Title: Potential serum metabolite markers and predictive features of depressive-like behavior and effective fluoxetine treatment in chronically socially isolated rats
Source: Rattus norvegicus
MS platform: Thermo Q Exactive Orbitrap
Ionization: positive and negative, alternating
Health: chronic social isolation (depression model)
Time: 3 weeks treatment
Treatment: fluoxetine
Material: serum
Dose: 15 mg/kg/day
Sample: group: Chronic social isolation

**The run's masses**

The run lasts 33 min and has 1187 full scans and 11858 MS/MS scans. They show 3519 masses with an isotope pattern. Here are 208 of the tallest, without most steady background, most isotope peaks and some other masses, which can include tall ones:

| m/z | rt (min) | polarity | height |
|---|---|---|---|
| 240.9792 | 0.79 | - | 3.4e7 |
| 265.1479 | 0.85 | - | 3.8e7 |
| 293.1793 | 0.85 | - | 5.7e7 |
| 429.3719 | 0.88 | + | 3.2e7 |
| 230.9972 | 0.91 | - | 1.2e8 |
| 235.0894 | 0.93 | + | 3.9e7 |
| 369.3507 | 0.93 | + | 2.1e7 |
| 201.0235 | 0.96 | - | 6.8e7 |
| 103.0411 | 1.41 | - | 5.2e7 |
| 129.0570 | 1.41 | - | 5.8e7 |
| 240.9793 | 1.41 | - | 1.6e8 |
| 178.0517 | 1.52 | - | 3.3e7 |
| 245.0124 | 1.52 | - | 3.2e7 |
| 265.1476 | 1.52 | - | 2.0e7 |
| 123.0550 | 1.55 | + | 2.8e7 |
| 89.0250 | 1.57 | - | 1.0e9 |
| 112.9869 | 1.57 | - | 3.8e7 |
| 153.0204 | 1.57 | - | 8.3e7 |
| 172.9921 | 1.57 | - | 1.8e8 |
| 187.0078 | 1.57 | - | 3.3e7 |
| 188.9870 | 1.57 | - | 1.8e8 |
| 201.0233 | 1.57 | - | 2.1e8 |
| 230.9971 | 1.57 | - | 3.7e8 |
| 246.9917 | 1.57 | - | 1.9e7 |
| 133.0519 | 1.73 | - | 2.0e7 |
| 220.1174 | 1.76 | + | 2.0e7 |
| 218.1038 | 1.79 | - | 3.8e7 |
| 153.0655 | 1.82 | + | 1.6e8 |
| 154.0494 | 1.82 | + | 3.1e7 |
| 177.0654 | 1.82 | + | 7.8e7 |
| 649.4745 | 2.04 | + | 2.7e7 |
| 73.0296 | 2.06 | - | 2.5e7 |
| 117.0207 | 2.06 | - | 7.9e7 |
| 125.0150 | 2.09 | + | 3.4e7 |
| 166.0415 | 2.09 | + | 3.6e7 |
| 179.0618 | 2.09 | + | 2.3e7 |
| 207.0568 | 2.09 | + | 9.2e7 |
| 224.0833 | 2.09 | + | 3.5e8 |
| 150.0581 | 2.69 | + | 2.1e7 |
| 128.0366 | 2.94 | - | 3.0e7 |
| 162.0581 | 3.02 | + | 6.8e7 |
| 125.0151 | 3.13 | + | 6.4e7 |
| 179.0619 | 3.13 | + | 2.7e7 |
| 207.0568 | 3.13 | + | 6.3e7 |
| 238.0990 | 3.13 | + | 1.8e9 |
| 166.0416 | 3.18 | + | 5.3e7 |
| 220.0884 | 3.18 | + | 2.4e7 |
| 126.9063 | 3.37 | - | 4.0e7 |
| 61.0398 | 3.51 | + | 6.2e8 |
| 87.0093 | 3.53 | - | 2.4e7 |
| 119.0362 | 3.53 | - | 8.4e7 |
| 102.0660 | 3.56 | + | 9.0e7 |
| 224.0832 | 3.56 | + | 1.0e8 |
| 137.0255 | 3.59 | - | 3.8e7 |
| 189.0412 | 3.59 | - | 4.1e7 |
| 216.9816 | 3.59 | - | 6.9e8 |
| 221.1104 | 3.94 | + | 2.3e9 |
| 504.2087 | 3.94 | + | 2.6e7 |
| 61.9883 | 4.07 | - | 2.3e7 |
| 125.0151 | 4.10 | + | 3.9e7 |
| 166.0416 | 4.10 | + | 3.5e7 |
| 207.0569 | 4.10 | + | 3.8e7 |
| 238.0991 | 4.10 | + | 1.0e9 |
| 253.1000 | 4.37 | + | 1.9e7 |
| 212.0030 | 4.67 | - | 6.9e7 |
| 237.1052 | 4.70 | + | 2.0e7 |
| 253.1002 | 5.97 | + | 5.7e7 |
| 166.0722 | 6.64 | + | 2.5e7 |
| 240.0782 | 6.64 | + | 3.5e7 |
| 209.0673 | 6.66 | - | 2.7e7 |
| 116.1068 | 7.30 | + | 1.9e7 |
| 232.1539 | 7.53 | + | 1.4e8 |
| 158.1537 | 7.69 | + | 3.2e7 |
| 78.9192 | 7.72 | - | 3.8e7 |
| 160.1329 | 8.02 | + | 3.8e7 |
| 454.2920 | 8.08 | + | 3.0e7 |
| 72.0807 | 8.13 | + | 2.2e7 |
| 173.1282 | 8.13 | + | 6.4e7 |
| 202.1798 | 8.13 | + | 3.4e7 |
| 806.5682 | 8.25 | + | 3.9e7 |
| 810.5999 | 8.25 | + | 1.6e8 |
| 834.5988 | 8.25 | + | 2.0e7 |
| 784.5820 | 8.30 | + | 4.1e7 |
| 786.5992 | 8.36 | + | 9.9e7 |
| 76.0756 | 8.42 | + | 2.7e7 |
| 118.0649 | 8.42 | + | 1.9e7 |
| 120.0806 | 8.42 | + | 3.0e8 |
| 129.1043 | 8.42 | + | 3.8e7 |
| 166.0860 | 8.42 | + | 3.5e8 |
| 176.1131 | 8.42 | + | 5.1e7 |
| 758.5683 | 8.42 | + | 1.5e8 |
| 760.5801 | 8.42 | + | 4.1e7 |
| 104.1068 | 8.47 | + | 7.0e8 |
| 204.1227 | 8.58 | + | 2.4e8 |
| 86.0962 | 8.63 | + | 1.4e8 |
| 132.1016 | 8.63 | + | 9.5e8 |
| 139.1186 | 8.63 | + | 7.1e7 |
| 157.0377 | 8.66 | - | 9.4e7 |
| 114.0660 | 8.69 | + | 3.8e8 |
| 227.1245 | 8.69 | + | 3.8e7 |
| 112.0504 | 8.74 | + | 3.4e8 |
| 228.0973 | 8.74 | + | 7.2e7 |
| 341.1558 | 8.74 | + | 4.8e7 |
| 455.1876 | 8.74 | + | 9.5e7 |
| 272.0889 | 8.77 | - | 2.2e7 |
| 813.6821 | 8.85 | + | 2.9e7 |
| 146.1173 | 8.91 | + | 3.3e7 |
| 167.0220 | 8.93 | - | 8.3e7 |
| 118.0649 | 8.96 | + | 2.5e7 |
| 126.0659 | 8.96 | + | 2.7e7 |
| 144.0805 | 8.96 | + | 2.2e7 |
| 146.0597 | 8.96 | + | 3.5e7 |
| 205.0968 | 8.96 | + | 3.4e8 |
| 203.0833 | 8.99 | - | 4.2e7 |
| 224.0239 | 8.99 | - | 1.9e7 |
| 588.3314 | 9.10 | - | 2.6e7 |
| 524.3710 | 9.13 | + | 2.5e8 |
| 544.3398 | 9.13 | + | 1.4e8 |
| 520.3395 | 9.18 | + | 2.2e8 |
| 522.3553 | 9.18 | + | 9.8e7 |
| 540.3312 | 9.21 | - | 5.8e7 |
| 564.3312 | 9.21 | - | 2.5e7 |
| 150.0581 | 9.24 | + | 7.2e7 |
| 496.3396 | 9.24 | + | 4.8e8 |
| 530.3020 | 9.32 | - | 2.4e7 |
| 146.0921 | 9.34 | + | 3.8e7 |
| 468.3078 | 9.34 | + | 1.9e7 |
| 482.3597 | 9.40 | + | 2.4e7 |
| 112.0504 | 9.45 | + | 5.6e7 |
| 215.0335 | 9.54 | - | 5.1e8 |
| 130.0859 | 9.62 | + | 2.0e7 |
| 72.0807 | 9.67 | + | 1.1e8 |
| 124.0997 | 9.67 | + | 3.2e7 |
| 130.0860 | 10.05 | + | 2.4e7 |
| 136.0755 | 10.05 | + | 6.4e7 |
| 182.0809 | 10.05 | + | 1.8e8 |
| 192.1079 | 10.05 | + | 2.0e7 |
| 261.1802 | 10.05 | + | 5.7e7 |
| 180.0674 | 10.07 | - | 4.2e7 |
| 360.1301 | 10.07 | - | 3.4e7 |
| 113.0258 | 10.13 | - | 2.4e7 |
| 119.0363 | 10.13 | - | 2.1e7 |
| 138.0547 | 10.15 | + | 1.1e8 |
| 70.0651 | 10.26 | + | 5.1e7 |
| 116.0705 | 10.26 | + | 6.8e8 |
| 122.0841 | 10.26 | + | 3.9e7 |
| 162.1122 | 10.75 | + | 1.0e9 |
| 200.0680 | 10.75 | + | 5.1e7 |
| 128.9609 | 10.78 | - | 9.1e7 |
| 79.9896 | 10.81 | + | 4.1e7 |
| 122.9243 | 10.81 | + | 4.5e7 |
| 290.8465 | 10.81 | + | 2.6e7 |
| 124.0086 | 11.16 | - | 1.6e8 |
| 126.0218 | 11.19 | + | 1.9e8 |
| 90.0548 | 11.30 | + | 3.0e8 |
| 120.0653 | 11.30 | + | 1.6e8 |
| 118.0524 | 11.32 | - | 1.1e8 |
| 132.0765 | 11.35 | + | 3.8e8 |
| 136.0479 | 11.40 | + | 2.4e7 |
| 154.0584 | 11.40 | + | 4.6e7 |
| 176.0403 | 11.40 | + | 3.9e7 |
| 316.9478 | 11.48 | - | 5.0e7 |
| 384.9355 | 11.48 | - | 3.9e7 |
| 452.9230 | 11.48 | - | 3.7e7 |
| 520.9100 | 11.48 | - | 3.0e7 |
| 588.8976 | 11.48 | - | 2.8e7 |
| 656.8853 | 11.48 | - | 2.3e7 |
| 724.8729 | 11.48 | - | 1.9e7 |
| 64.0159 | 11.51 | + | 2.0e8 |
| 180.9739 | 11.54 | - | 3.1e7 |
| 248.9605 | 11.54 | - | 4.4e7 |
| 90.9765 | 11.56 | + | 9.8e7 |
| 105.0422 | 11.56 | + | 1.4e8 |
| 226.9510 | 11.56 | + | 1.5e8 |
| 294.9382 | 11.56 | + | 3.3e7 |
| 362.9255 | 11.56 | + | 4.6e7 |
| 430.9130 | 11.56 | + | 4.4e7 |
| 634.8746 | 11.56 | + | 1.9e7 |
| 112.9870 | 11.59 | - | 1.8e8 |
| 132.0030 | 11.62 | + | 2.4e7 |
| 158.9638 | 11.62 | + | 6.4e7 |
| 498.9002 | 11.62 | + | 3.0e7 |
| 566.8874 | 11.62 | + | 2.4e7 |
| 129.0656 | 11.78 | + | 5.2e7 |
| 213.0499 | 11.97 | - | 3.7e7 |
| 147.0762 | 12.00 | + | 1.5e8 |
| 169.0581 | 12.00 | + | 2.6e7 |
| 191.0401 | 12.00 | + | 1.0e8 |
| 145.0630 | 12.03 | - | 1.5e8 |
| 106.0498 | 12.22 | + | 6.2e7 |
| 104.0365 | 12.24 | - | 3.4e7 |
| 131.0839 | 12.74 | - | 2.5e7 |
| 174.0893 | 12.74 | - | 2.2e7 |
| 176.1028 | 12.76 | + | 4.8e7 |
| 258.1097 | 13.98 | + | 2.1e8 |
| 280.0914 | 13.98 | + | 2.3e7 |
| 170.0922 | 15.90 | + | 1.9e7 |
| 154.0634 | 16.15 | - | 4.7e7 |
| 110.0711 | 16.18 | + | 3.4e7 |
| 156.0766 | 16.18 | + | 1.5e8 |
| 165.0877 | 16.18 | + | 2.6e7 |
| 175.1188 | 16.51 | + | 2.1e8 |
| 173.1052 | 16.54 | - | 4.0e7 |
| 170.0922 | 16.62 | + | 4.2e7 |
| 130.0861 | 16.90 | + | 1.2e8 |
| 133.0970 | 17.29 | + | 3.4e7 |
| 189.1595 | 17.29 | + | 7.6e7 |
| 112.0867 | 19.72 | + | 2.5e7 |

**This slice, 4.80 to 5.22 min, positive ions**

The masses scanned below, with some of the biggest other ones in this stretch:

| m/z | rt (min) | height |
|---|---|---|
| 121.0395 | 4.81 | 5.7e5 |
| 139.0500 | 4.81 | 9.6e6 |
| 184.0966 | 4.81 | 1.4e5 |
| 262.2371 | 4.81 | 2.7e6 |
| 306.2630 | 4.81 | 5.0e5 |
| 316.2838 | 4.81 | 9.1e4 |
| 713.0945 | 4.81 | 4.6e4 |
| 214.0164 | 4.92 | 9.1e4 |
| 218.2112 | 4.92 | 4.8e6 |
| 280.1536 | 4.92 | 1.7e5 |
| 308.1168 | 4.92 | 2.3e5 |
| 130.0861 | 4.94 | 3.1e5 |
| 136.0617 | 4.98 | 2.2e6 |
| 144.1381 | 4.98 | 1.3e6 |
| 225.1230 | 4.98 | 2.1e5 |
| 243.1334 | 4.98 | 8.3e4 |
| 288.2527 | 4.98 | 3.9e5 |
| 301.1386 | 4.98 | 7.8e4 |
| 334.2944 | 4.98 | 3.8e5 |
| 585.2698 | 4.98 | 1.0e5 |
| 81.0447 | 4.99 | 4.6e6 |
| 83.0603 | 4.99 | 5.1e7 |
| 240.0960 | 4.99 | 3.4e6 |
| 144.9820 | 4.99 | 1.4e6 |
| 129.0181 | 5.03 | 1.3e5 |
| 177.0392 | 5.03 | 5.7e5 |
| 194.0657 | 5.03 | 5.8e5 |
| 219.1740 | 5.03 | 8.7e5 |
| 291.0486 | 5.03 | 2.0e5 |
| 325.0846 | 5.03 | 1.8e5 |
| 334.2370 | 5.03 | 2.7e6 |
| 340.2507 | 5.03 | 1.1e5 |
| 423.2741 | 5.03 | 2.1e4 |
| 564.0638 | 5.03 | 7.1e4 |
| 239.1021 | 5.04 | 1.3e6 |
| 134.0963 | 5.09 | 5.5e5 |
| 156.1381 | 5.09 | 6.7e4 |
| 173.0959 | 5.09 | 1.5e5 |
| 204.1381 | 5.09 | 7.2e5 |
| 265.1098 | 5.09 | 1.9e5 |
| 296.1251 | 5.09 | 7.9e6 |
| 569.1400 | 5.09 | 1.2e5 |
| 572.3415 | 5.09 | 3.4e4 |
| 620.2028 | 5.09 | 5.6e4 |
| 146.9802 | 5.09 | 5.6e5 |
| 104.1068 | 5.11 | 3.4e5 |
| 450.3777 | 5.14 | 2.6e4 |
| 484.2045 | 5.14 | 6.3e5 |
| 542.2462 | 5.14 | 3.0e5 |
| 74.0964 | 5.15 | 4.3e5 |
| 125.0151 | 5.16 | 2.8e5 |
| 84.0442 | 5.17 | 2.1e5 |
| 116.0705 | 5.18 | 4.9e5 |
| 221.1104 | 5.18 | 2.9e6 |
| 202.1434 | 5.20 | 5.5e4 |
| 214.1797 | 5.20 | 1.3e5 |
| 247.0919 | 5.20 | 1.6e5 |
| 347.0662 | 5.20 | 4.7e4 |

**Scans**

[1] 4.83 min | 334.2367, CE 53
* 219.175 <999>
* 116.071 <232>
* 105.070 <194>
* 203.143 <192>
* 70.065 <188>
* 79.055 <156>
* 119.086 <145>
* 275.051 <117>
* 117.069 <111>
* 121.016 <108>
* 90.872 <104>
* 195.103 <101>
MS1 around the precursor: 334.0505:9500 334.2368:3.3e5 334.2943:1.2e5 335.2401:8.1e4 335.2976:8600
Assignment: C20H32NO3+; most likely C20H31NO3 as [M+H]+. No structure assigned. Estimated probability 0.84.
Chance of each structure for C20H31NO3 [M+H]+: CC(C)(C)c1cc(CN2CCCC2C(=O)O)cc(C(C)(C)C)c1O (in silico): 19%; none of these: 81%
Annotated peaks: m/z 70.065 C4H8N+; m/z 79.055 C6H7+; m/z 105.070 C8H9+; m/z 116.071 C5H10NO2+; m/z 117.069 C9H9+; m/z 119.086 C9H11+; m/z 203.143 C14H19O+ (C6H13NO2 lost); m/z 219.175 C15H23O+ (C5H9NO2 lost)

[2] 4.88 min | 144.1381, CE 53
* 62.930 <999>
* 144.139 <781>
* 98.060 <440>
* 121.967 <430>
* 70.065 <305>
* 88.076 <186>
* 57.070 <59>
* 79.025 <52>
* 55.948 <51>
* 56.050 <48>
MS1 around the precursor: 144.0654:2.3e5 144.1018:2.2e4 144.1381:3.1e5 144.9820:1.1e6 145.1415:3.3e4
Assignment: C8H18NO+; most likely C8H17NO as [M+H]+. No structure assigned. Some main peaks are unassigned, so the spectrum may be mixed.

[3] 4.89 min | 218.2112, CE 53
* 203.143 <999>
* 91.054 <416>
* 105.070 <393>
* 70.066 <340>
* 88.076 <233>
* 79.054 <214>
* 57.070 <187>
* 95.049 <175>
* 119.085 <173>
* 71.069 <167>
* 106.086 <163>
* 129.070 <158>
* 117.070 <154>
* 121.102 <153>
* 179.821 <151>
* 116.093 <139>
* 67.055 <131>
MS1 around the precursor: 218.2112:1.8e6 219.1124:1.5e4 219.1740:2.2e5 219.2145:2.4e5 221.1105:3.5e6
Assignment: Ion formula C12H28NO2+; adduct and structure open.

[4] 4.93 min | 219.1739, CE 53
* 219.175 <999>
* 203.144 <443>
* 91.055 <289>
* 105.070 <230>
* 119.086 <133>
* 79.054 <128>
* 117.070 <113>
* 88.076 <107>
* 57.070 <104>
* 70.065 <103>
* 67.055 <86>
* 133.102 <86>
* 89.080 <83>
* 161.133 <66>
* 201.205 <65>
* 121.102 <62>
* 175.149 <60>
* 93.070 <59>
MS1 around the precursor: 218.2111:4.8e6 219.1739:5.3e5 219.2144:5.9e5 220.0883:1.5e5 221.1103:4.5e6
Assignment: No formula scored well. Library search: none. The spectrum may be mixed.

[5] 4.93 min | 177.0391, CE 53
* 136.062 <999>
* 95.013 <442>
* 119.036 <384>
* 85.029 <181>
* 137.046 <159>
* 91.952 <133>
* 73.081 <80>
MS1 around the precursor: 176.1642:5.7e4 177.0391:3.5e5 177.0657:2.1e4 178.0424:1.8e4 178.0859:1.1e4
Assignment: C6H9O6+; most likely C6H8O6 as [M+H]+. No structure assigned. Some main peaks are unassigned, so the spectrum may be mixed.

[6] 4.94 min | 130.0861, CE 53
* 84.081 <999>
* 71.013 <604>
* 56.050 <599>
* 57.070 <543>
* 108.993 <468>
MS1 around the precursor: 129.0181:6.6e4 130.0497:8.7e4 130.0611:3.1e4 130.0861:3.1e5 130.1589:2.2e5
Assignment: C6H12NO2+; most likely C6H11NO2 as [M+H]+. No structure assigned. Estimated probability 0.75. The spectrum may be mixed.
Chance of each structure: Pipecolic acid, O=C(O)C1CCCCN1 as [M+H]+: 34%; 2-amino-6-hydroxyhexanoic acid, NC(CCCCO)C(=O)O as [M+H-H2O]+: 5%; Nipecotic acid, O=C(O)C1CCCNC1 as [M+H]+: 5%; none of these: 56%
Annotated peaks: m/z 56.050 C3H6N+ (C3H6O2 lost); m/z 57.070 C4H9+ (C2H3NO2 lost); m/z 71.013 C3H3O2+ (C3H9N lost); m/z 84.081 C5H10N+ (CH2O2 lost)

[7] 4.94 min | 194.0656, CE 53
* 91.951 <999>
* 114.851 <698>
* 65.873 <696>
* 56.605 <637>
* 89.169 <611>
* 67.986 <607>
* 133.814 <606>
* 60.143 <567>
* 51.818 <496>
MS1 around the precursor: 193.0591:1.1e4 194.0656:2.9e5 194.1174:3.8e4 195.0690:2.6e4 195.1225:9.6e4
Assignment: Best ion formula, uncertain: C6H12NO6+. Some main peaks are unassigned, so the spectrum may be mixed.

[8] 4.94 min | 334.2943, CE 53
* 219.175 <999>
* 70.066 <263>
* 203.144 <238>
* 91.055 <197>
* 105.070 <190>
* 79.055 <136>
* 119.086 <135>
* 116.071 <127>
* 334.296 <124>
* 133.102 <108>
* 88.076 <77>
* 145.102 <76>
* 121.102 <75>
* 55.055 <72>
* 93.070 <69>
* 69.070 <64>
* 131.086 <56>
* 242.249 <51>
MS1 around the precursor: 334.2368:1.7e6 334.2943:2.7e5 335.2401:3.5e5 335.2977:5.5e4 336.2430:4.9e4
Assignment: Best ion formula, uncertain: C18H40NO4+. The call may need more than this one scan. The spectrum may be mixed.

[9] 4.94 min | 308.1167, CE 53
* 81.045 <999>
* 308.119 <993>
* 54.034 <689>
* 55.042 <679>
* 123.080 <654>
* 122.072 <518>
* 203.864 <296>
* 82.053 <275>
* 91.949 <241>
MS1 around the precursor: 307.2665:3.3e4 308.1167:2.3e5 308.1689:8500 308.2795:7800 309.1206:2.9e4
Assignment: No formula scored well. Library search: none.

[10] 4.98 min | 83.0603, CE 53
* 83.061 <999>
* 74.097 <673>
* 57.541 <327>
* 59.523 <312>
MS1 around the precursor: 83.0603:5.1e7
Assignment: Ion formula C4H7N2+; adduct and structure open. This scan alone may not settle the call. Some main peaks are unassigned, so the spectrum may be mixed.

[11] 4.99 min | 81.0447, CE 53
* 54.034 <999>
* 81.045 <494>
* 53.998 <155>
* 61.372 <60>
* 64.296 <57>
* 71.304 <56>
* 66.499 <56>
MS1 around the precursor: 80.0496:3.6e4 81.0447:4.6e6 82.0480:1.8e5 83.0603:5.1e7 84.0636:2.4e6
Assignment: C4H5N2+; most likely C4H4N2 as [M+H]+. No structure assigned. Estimated probability 0.88.
Chance of each structure for C4H4N2 [M+H]+: Pyrimidine, c1cncnc1: 29%; Pyridazine, c1ccnnc1: 7%; Pyrazine, c1cnccn1: 7%; none of these: 57%
Annotated peaks: m/z 54.034 C3H4N+ (HCN lost); m/z 81.045 precursor

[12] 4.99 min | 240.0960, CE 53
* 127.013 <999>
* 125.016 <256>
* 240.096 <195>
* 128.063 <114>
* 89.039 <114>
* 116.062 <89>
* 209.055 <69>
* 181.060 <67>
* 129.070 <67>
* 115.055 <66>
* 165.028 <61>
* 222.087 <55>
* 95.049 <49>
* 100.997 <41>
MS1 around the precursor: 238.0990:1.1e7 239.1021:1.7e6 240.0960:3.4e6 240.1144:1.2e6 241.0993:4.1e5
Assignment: Ion formula C13H17ClNO+; adduct and structure open. The selected precursor is its M+2 isotope peak.

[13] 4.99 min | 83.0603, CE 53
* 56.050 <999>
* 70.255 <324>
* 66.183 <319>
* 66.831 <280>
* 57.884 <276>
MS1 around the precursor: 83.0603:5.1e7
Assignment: Ion formula C4H7N2+; adduct and structure open. This scan alone may not settle the call.

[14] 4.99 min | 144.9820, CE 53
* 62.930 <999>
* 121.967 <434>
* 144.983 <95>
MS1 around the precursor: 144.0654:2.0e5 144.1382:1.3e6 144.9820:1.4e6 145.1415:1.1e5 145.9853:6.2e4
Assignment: Likely inorganic or metal-containing ion. Estimated probability 0.80.

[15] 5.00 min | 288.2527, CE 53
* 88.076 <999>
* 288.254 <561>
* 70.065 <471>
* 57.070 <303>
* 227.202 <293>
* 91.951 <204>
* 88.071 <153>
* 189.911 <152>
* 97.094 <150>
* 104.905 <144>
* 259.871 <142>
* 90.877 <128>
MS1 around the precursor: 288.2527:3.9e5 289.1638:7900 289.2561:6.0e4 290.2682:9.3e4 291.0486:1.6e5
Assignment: [M+H]+ of C16H33NO3; a weak lead is Lauryl diethanolamide, CCCCCCCCCCCC(=O)N(CCO)CCO or something close to it. Estimated probability 0.56.
Annotated peaks: m/z 57.070 C4H9+; m/z 70.065 C4H8N+; m/z 88.076 C4H10NO+; m/z 227.202 C14H27O2+ (C2H7NO lost); m/z 288.254 precursor

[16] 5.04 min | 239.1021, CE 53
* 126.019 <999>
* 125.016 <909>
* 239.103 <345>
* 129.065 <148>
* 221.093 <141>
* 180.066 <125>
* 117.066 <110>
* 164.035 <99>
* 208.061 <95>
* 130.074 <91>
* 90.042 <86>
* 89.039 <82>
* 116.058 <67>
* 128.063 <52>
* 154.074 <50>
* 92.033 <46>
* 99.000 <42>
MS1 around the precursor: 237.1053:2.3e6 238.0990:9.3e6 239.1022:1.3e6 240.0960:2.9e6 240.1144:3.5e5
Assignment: Ion formula C13H17ClNO+; adduct and structure open. The selected precursor is its M+1 isotope peak.

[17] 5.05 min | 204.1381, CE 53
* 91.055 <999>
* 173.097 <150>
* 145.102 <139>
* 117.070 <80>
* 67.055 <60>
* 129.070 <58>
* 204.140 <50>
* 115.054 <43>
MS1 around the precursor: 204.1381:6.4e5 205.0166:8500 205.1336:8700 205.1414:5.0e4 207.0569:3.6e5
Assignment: Ion formula C13H18NO+; adduct and structure open. Estimated probability 1.00.
Annotated peaks: m/z 67.055 C5H7+ (C8H11NO lost); m/z 91.055 C7H7+ (C6H11NO lost); m/z 115.054 C9H7+ (C4H11NO lost); m/z 117.070 C9H9+ (C4H9NO lost); m/z 129.070 C10H9+ (C3H9NO lost); m/z 145.102 C11H13+ (C2H5NO lost); m/z 173.097 C12H13O+ (CH5N lost); m/z 204.140 precursor

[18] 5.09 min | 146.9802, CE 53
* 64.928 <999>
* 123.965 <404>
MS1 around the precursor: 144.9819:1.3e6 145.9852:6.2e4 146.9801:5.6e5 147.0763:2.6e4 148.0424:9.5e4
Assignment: Likely inorganic or metal-containing ion. This scan alone may not settle the call. Estimated probability 0.78.

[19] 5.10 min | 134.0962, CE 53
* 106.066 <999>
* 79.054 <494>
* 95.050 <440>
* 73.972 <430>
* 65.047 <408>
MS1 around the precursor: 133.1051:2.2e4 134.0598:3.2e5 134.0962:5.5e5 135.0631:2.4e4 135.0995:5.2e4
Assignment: C9H12N+; most likely C9H11N as [M+H]+. No structure assigned. Estimated probability 0.71.
Chance of each structure for C9H11N [M+H]+: 1,2,3,4-Tetrahydroquinoline, c1ccc2c(c1)CCCN2: 33%; 3-ethylcyclohexa-1,5-diene-1-carbonitrile, CCC1C=C(C#N)C=CC1: 11%; 2,2-bis(ethenyl)cyclobutane-1-carbonitrile, C=CC1(C=C)CCC1C#N: 4%; none of these: 52%
Annotated peaks: m/z 79.054 C6H7+ (C3H5N lost); m/z 106.066 C7H8N+ (C2H4 lost)

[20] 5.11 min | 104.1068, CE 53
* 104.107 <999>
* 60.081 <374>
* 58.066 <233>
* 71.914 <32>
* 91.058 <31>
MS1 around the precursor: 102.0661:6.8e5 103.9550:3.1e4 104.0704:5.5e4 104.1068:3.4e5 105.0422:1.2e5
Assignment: Ion formula C5H14NO+; adduct and structure open. Estimated probability 0.92. Class: Organonitrogen compounds.
Annotated peaks: m/z 58.066 C3H8N+ (C2H6O lost); m/z 60.081 C3H10N+ (C2H4O lost); m/z 104.107 precursor

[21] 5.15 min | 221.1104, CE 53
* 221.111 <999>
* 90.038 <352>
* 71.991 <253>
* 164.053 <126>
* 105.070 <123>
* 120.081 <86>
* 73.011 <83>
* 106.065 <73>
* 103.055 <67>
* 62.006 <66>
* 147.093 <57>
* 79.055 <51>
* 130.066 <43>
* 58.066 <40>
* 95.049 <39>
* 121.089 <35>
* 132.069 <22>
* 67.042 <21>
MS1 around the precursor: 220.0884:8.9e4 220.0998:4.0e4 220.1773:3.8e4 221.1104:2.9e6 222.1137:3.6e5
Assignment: Xylazine, C12H16N2S, [M+H]+, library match (level 2). SMILES Cc1cccc(C)c1NC1=NCCCS1.
Annotated peaks: m/z 58.066 C3H8N+ (C9H9NS lost); m/z 62.006 CH4NS+ (C11H13N lost); m/z 71.991 C2H2NS+ (C10H15N lost); m/z 73.011 C3H5S+ (C9H12N2 lost); m/z 90.038 C3H8NS+ (C9H9N lost); m/z 103.055 C8H7+ (C4H10N2S lost); m/z 105.070 C8H9+ (C4H8N2S lost); m/z 106.065 C7H8N+ (C5H9NS lost); m/z 120.081 C8H10N+ (C4H7NS lost); m/z 130.066 C9H8N+ (C3H9NS lost); m/z 147.093 C9H11N2+ (C3H6S lost); m/z 164.053 C9H10NS+ (C3H7N lost); m/z 221.111 precursor

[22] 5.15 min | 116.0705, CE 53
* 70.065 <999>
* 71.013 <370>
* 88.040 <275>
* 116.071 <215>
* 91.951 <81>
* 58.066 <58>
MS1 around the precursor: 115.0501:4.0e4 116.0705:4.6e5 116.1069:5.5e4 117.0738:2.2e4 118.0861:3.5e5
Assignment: C5H10NO2+; most likely C5H9NO2 as [M+H]+. No structure assigned. Estimated probability 0.88.
Chance of each structure for C5H9NO2 [M+H]+: Proline, O=C(O)C1CCCN1: 41%; none of these: 59%
Annotated peaks: m/z 58.066 C3H8N+ (C2H2O2 lost); m/z 70.065 C4H8N+ (CH2O2 lost); m/z 71.013 C3H3O2+ (C2H7N lost); m/z 88.040 C3H6NO2+ (C2H4 lost); m/z 116.071 precursor

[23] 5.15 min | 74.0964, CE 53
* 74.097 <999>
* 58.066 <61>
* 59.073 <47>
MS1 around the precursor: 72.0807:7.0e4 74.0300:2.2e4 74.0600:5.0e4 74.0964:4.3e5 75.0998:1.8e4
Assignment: Ion formula C4H12N+; adduct and structure open. Estimated probability 1.00.
Annotated peaks: m/z 58.066 C3H8N+ (CH4 lost); m/z 74.097 precursor

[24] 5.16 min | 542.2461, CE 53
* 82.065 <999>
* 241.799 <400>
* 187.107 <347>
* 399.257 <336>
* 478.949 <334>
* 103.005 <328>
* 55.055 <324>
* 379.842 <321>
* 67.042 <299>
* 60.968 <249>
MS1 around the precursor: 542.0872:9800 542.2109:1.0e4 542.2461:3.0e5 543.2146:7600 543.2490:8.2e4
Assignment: No formula scored well. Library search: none.

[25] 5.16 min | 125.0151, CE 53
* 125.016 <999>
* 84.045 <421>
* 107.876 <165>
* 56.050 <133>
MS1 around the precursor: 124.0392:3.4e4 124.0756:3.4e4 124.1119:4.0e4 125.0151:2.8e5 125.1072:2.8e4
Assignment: Best ion formula, uncertain: C7H6Cl+. This scan alone may not settle the call.

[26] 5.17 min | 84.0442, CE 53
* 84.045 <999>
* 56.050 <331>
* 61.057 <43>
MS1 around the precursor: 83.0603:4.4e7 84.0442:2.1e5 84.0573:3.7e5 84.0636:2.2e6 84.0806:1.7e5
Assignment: C4H6NO+; most likely C4H5NO as [M+H]+. No structure assigned. This scan alone may not settle the call. Estimated probability 0.80. The spectrum may be mixed.
Chance of each structure for C4H5NO [M+H]+: 3-methylideneazetidin-2-one, C=C1CNC1=O: 5%; allyl isocyanate, C=CCN=C=O: 3%; 3-ethenylaziridin-2-one, C=CC1NC1=O: 3%; none of these: 89%
Annotated peaks: m/z 56.050 C3H6N+ (CO lost); m/z 84.045 precursor

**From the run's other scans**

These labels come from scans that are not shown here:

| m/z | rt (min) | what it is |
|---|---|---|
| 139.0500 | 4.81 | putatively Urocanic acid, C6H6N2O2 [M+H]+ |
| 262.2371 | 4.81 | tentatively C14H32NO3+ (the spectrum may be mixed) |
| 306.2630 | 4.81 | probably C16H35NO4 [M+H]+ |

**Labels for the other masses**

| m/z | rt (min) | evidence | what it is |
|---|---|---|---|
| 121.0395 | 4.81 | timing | probably [M+H-H2O]+ of the molecule that gives 139.0500 (putatively Urocanic acid) |
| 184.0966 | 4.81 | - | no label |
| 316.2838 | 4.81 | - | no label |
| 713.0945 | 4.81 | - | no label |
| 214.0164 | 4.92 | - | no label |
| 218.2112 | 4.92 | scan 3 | probably C12H28NO2+ |
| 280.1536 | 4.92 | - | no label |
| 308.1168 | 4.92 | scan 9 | no label |
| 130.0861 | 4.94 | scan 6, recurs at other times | probably C6H11NO2 [M+H]+ (the spectrum may be mixed) (perhaps background, or a peak's tail) |
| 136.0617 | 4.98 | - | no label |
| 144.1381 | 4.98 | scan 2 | probably C8H17NO [M+H]+ (the spectrum may be mixed) |
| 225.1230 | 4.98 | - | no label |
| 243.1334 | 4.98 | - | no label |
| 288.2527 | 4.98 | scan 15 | tentatively Lauryl diethanolamide or an isomer, C16H33NO3 [M+H]+, usually a lab contaminant |
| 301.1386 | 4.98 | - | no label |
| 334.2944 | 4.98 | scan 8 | tentatively C18H40NO4+ (the spectrum may be mixed) |
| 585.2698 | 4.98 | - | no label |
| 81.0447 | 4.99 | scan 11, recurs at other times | probably C4H4N2 [M+H]+ (perhaps background, or a peak's tail) |
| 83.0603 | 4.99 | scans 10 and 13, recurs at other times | probably C4H7N2+ (the spectrum may be mixed) (perhaps background, or a peak's tail) |
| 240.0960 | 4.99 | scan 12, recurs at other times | perhaps an isotope peak of C13H17ClNO+ (perhaps background, or a peak's tail) |
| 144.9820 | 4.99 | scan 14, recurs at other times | probably an inorganic or metal-containing ion (perhaps background, or a peak's tail) |
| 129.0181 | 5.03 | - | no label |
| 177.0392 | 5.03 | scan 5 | probably C6H8O6 [M+H]+ (the spectrum may be mixed) |
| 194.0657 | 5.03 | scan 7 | tentatively C6H12NO6+ (the spectrum may be mixed) |
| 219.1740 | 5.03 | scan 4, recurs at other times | no label (perhaps background, or a peak's tail) |
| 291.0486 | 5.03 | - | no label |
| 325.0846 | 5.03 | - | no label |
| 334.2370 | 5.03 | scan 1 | probably C20H31NO3 [M+H]+ |
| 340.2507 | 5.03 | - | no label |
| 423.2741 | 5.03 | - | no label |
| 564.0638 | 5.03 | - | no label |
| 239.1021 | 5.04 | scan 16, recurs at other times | perhaps an isotope peak of C13H17ClNO+ (perhaps background, or a peak's tail) |
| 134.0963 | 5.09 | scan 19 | probably C9H11N [M+H]+ |
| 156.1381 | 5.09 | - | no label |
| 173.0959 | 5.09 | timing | probably an in-source fragment of the molecule that gives 204.1381 (C13H18NO+) |
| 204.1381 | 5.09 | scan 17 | C13H18NO+ |
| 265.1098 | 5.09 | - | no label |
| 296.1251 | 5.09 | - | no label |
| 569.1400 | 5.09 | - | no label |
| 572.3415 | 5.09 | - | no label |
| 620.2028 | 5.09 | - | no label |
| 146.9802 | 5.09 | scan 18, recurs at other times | probably an inorganic or metal-containing ion (perhaps background, or a peak's tail) |
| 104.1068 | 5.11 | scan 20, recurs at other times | C5H14NO+ (perhaps background, or a peak's tail) |
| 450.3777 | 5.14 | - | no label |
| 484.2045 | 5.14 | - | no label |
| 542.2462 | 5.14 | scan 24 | no label |
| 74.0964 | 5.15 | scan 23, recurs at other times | C4H12N+ (perhaps background, or a peak's tail) |
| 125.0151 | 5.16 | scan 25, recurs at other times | tentatively C7H6Cl+ (perhaps background, or a peak's tail) |
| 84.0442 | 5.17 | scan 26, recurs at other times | probably C4H5NO [M+H]+ (the spectrum may be mixed) (perhaps background, or a peak's tail) |
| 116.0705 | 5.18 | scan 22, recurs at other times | probably C5H9NO2 [M+H]+ (perhaps background, or a peak's tail) |
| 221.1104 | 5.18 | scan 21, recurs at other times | putatively Xylazine, C12H16N2S [M+H]+ (perhaps background, or a peak's tail) |
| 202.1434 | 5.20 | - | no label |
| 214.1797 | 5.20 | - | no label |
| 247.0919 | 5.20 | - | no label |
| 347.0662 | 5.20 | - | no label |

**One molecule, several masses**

- At 4.81 min, 2 masses probably come from one molecule, putatively Urocanic acid (C6H6N2O2): 139.0500 [M+H]+ and 121.0395 [M+H-H2O]+.